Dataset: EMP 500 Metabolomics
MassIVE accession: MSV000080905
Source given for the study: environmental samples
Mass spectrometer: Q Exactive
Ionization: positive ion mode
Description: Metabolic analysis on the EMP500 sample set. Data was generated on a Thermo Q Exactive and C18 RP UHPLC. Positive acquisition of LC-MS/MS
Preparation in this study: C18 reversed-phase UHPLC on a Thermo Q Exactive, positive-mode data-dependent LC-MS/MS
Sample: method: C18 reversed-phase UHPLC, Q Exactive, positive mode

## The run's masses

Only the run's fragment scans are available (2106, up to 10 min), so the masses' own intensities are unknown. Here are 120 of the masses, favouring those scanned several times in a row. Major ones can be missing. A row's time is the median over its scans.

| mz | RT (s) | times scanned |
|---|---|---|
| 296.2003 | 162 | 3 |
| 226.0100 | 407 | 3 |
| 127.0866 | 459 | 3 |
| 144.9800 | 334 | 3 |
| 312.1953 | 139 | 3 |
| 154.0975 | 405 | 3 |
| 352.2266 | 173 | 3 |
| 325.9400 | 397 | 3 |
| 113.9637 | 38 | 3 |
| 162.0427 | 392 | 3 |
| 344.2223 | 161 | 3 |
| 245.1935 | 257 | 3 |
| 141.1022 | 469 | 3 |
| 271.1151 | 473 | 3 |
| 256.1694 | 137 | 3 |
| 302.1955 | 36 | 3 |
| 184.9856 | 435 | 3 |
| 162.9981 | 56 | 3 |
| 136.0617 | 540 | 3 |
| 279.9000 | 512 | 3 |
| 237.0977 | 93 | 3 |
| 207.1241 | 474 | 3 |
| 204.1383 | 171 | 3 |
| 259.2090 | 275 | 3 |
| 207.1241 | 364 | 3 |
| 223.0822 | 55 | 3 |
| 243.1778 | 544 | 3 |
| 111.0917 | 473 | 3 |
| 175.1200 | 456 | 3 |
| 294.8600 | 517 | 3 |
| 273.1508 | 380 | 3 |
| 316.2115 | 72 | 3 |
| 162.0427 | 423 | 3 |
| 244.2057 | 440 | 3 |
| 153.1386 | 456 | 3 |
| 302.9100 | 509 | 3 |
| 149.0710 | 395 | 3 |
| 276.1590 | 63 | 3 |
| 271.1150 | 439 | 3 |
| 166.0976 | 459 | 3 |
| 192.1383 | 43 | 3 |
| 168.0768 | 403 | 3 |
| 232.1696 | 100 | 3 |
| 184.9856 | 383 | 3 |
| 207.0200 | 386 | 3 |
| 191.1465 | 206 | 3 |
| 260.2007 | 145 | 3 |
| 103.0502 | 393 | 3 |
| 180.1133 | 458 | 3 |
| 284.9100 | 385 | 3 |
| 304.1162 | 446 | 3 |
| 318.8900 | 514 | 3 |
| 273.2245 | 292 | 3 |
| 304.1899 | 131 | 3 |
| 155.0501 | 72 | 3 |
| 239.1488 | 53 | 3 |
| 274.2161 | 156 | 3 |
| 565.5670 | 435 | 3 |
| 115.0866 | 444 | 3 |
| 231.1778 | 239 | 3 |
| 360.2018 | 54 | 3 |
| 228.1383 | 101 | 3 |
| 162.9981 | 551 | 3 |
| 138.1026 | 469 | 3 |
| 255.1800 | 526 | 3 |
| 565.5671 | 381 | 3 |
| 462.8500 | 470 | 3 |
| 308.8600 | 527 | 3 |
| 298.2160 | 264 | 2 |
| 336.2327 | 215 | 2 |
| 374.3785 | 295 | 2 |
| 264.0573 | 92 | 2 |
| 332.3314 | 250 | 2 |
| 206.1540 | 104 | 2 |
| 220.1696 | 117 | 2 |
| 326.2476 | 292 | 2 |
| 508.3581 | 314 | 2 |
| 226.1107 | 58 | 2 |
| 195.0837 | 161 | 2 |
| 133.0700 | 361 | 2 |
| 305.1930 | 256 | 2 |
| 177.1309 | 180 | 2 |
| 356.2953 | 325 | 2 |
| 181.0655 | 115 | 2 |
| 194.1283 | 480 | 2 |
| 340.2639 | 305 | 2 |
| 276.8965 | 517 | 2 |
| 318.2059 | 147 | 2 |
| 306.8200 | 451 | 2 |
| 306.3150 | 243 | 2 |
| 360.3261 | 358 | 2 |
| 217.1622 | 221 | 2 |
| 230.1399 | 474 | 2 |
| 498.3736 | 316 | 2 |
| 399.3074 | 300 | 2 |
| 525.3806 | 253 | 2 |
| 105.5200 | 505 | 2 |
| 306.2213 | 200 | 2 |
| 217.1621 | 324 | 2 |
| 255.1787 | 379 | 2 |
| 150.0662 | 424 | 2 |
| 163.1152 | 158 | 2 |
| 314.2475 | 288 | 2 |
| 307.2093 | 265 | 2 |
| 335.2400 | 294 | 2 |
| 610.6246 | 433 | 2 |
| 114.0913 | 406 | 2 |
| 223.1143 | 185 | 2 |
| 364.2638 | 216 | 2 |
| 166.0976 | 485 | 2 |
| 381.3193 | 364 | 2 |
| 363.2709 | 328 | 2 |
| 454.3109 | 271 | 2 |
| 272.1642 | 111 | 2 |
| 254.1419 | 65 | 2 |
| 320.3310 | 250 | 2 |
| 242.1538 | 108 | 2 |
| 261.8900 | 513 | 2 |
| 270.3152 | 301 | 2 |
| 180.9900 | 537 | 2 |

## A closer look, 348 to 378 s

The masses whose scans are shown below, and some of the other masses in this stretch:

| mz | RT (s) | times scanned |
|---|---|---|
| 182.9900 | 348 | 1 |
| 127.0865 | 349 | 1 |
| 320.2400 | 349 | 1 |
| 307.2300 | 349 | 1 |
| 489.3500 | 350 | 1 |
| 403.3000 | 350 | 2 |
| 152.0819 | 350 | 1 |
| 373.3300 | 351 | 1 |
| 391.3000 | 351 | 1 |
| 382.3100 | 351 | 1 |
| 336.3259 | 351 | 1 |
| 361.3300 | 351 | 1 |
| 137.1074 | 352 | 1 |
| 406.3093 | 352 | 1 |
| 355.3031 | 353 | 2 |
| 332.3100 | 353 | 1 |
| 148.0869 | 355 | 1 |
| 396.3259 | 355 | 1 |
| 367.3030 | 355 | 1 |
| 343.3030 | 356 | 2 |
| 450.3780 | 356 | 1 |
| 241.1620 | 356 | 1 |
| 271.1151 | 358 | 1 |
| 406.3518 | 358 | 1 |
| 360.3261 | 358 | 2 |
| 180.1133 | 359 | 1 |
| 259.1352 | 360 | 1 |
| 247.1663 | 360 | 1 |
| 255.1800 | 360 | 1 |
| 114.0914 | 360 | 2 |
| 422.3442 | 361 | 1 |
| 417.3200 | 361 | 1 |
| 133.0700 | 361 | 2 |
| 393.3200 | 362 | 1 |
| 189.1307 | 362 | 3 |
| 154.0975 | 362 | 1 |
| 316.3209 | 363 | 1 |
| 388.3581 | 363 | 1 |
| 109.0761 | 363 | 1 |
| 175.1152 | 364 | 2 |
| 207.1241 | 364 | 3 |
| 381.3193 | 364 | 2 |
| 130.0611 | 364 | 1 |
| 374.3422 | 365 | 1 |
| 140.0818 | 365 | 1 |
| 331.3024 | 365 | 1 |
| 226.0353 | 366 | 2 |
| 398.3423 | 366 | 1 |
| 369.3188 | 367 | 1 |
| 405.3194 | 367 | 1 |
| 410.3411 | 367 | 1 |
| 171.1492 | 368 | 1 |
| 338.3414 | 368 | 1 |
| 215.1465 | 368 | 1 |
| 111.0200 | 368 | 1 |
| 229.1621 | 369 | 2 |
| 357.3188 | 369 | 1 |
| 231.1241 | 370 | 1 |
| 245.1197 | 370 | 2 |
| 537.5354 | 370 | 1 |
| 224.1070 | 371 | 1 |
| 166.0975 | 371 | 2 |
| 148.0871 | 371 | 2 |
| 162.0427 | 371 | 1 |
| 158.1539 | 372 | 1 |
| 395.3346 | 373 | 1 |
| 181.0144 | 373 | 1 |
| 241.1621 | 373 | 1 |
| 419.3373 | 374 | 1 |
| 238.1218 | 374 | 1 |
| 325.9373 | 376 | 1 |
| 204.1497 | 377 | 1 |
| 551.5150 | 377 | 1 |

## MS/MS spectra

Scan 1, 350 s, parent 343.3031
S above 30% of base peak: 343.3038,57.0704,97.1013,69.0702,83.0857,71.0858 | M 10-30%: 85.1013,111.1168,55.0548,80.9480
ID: By mass alone: 97.1013 C7H13+, 83.0857 C6H11+, 71.0858 C5H11+, 69.0702 C5H9+, 57.0704 C4H9+. Formula candidates: C21H43OS+, score 0.31. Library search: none.

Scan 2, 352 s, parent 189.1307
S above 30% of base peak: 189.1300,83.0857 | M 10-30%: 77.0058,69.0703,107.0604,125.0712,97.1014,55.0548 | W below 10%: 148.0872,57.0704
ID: Fragments: 97.1014 C7H13+, 83.0857 C6H11+, 77.0058 C2H5OS+, 69.0703 C5H9+. Likely formula C10H20OS ([M+H]+, ion C10H21OS+).

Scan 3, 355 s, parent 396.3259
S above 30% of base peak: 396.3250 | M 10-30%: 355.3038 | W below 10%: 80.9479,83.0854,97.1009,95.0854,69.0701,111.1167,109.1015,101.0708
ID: Ion formula C27H42NO+; adduct and structure open. This scan alone may not settle the call.

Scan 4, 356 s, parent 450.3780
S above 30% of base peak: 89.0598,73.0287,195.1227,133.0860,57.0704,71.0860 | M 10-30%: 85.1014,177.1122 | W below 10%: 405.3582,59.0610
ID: Assigned product ions: 405.3582 C23H49O5+, 195.1227 C8H19O5+, 85.1014 C6H13+, 73.0287 C3H5O2+, 71.0860 C5H11+, 57.0704 C4H9+. Likely formula C24H48O6 ([M+NH4]+, ion C24H52NO6+). Likely class: Carboxylic acids and derivatives.
Ranked candidates for C24H48O6 [M+NH4]+: CCCCCCCCCCCCCCCOCCOCCOCCOCCOC=O (in silico) 20% | none of these 80%

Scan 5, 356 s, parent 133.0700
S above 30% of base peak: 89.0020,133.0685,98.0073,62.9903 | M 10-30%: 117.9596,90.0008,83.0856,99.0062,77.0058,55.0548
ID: By mass alone: 83.0856 C6H11+, 55.0548 C4H7+. No formula scored well. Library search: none.

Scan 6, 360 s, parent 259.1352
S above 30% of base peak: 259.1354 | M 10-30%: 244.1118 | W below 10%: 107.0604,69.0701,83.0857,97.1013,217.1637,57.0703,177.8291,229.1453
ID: By mass alone: 97.1013 C7H13+, 83.0857 C6H11+, 69.0701 C5H9+, 57.0703 C4H9+. No formula scored well. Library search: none.

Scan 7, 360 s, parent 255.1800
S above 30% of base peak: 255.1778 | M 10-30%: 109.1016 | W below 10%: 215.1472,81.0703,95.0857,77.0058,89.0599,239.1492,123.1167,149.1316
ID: By mass alone: 109.1016 C8H13+, 81.0703 C6H9+. No formula scored well. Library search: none.

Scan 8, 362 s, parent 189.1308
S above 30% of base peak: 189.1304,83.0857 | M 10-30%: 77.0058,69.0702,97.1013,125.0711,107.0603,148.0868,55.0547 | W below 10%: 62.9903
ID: Assigned product ions: 97.1013 C7H13+, 83.0857 C6H11+, 77.0058 C2H5OS+, 69.0702 C5H9+, 62.9903 CH3OS+, 55.0547 C4H7+. Likely formula C10H20OS ([M+H]+, ion C10H21OS+).

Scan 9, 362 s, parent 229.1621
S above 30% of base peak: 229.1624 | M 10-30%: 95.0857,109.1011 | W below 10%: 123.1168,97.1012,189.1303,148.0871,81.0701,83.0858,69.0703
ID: Likely formula C13H24OS ([M+H]+, ion C13H25OS+).

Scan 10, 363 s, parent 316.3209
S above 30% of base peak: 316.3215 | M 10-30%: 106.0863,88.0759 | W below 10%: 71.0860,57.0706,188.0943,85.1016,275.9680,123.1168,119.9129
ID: Ion formula C19H42NO2+; adduct and structure open.

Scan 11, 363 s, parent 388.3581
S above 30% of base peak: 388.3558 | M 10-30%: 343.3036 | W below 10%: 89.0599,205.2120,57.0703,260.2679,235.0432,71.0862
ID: By mass alone: 89.0599 C4H9O2+, 71.0862 C5H11+, 57.0703 C4H9+. Commonly read as 89.0599 (polyethylene glycol unit), though other structures fit. No formula scored well. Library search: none.

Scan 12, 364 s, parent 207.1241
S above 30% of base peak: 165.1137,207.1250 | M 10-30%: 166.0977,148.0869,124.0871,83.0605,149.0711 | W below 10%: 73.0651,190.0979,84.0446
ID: Assigned ions: 166.0977 C8H12N3O+, 165.1137 C8H13N4+, 148.0869 C8H10N3+, 124.0871 C6H10N3+. Likely formula C10H14N4O ([M+H]+, ion C10H15N4O+).

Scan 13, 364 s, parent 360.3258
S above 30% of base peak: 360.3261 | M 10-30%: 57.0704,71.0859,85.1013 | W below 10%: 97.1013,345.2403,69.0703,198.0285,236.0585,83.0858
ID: A weak lead: FA 22:1 amide, C22H43NO, [M+Na]+. Another ion of the same compound would help confirm this.

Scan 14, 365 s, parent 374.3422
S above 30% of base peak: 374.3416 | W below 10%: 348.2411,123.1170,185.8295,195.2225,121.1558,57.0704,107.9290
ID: Ion formula C25H44NO+; adduct and structure open. This scan alone may not settle the call.

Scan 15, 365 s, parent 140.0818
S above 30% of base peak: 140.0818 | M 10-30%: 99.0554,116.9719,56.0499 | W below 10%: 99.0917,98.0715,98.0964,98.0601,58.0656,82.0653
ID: Ion formula C6H10N3O+; adduct and structure open.

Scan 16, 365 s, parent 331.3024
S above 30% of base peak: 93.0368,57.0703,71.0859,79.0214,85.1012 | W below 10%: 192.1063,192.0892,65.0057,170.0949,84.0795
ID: Formula candidates: C20H43OS+, score 0.62. If right, neutral C20H42OS, [M+H]+. If C20H43OS+: fragments: 93.0368 C3H9OS+, 79.0214 C2H7OS+, 71.0859 C5H11+, 57.0703 C4H9+. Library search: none.

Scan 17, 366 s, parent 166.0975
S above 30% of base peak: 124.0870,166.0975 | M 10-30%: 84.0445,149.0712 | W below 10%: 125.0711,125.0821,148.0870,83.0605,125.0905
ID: Assigned ions: 124.0870 C6H10N3+, 84.0445 C4H6NO+. Ion formula C8H12N3O+; adduct and structure open.

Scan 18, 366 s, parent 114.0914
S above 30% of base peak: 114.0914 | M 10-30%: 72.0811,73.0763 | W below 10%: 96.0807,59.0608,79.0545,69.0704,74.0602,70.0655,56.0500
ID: Precursor loses H2O to 96.0807, H2O + NH3 to 79.0545, C2H2O to 72.0811, CH3NO to 69.0704. Likely formula C6H11NO ([M+H]+, ion C6H12NO+).
Ranked candidates for C6H11NO [M+H]+: Caprolactam, OC1=NCCCCC1 22% | 3-iminohexan-2-one, CCCC(=N)C(C)=O 7% | 4-iminohexan-2-one, CCC(=N)CC(C)=O 4% | none of these 67%

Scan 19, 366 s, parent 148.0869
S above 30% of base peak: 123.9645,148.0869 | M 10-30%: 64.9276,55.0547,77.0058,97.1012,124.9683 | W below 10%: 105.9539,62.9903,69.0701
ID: Ion formula C8H10N3+; adduct and structure open. This scan alone may not settle the call. Some main peaks are unassigned, so the spectrum may be mixed.

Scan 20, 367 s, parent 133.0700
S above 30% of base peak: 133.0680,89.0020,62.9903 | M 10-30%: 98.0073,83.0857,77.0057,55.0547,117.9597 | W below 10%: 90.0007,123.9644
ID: By mass alone: 83.0857 C6H11+, 55.0547 C4H7+. No formula scored well. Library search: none.

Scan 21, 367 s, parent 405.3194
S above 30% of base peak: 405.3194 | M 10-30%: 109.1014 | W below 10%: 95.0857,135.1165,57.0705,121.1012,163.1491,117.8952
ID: By mass alone: 135.1165 C10H15+, 121.1012 C9H13+, 109.1014 C8H13+, 95.0857 C7H11+, 57.0705 C4H9+. Formula candidates: C22H45O6+, score 0.45. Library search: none.

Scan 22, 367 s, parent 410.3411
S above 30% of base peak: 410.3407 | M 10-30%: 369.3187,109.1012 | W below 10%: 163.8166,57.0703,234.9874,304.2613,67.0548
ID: By mass alone: 109.1012 C8H13+, 67.0548 C5H7+, 57.0703 C4H9+. No formula scored well. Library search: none.

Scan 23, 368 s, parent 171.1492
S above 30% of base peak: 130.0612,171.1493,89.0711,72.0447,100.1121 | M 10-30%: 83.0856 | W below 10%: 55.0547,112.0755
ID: Peaks explained: 100.1121 C6H14N+, 89.0711 C3H9N2O+, 83.0856 C6H11+, 72.0447 C3H6NO+. Likely formula C9H18N2O ([M+H]+, ion C9H19N2O+).

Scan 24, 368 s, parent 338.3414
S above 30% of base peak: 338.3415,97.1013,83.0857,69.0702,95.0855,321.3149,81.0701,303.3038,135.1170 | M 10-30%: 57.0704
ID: The precursor loses H3N (ammonia) to 321.3149. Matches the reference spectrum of FA 22:1 amide: C22H43NO, ion [M+H]+. Class: fatty acid amide.

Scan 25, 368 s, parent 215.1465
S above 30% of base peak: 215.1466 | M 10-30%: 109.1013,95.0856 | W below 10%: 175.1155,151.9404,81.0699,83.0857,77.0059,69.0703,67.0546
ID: Assigned product ions: 175.1155 C9H19OS+, 109.1013 C8H13+, 95.0856 C7H11+. Ion formula probably C12H23OS+.

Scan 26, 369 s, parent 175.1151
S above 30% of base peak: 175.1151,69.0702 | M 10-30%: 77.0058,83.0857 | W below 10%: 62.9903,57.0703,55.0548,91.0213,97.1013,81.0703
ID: Ion formula C9H19OS+; adduct and structure open.

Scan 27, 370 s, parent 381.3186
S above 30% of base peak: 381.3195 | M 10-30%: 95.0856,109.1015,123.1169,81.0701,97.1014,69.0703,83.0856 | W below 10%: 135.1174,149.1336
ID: By mass alone: 123.1169 C9H15+, 109.1015 C8H13+, 97.1014 C7H13+, 95.0856 C7H11+, 81.0701 C6H9+. Formula candidates: C24H45OS+, score 0.15. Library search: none.

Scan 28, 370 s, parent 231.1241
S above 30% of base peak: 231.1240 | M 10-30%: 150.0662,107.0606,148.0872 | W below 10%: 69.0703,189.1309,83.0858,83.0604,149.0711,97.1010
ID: Likely formula C12H14N4O ([M+H]+, ion C12H15N4O+).

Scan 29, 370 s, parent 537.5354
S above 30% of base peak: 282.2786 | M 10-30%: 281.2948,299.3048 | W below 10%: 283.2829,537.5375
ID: Assigned product ions: 299.3048 C18H39N2O+, 282.2786 C18H36NO+, 281.2948 C18H37N2+. Tentatively N-[2-(hexadecanoylamino)ethyl]hexadecanamide, CCCCCCCCCCCCCCCC(=O)NCCNC(=O)CCCCCCCCCCCCCCC or a related isomer (C34H68N2O2, [M+H]+). Likely class: Fatty Acyls.

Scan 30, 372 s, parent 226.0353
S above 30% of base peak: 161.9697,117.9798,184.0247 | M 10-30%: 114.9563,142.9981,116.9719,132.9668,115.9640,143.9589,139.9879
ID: Likely inorganic or metal-containing ion. This scan alone may not settle the call.

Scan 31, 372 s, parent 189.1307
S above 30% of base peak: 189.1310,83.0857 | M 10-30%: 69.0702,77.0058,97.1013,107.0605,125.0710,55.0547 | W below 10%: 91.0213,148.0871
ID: Likely formula C10H20OS ([M+H]+, ion C10H21OS+).

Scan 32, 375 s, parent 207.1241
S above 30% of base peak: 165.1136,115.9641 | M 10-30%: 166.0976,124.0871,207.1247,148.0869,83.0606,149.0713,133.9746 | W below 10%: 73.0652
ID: Ion formula C10H15N4O+; adduct and structure open.

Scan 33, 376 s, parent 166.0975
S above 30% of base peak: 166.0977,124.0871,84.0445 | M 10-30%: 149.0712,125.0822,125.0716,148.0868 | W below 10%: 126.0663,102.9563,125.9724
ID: Ion formula C8H12N3O+; adduct and structure open.

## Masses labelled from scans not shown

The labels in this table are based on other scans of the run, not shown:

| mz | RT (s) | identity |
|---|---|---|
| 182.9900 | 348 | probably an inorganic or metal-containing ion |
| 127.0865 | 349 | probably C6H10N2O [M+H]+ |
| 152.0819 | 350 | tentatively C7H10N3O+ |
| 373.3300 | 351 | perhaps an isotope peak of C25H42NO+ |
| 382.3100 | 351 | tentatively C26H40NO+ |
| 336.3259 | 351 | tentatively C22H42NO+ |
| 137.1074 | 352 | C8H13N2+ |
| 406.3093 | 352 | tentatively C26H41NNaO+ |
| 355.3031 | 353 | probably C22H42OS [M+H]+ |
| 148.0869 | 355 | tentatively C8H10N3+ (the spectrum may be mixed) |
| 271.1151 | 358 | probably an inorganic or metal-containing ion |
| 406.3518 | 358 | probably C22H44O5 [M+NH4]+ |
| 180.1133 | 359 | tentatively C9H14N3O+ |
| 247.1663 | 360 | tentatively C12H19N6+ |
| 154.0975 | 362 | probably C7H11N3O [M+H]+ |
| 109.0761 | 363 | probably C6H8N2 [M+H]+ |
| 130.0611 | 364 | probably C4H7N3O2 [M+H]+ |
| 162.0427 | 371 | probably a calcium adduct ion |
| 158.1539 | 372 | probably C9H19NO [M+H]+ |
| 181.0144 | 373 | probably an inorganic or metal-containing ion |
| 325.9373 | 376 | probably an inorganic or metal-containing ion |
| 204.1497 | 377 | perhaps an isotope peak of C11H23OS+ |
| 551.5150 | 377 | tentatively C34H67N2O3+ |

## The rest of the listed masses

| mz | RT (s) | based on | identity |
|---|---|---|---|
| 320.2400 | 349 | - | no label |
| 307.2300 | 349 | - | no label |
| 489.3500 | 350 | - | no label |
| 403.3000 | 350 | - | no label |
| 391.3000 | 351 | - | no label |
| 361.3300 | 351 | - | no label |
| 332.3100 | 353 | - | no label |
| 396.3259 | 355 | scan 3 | probably C27H42NO+ |
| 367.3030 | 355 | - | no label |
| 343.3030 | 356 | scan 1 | no label |
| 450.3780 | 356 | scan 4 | probably C24H48O6 [M+NH4]+ |
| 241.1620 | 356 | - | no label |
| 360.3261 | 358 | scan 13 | tentatively FA 22:1 amide, C22H43NO [M+Na]+, usually a lab contaminant |
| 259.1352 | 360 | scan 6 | no label |
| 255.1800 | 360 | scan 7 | no label |
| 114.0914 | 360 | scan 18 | probably C6H11NO [M+H]+ |
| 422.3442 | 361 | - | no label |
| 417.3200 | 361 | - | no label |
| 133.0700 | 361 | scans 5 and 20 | no label |
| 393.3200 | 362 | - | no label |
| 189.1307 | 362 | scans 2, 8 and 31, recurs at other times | probably C10H20OS [M+H]+ (perhaps background, or a peak's tail) |
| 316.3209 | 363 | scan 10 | C19H42NO2+ |
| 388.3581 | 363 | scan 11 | no label |
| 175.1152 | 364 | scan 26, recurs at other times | C9H19OS+ (perhaps background, or a peak's tail) |
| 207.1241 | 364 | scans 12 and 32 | probably C10H14N4O [M+H]+ |
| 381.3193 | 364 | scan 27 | no label |
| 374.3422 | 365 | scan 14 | probably C25H44NO+ |
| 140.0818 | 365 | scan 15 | C6H10N3O+ |
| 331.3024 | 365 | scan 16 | no label |
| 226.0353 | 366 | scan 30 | probably an inorganic or metal-containing ion |
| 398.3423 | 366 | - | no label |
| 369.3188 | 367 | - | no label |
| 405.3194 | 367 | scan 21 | no label |
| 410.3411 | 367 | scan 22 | no label |
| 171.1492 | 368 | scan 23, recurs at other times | probably C9H18N2O [M+H]+ (perhaps background, or a peak's tail) |
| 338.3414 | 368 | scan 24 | putatively FA 22:1 amide, C22H43NO [M+H]+, usually a lab contaminant |
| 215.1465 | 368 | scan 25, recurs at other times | tentatively C12H23OS+ (perhaps background, or a peak's tail) |
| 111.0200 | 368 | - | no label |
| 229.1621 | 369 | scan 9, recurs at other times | probably C13H24OS [M+H]+ (perhaps background, or a peak's tail) |
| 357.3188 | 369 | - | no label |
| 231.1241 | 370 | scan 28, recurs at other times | probably C12H14N4O [M+H]+ (perhaps background, or a peak's tail) |
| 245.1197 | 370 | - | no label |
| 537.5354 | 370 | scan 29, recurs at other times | tentatively N-[2-(hexadecanoylamino)ethyl]hexadecanamide or an isomer, C34H68N2O2 [M+H]+, usually a lab contaminant (perhaps background, or a peak's tail) |
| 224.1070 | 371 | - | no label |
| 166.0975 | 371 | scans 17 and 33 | C8H12N3O+ |
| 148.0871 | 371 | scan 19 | probably C8H10N3+ (the spectrum may be mixed) |
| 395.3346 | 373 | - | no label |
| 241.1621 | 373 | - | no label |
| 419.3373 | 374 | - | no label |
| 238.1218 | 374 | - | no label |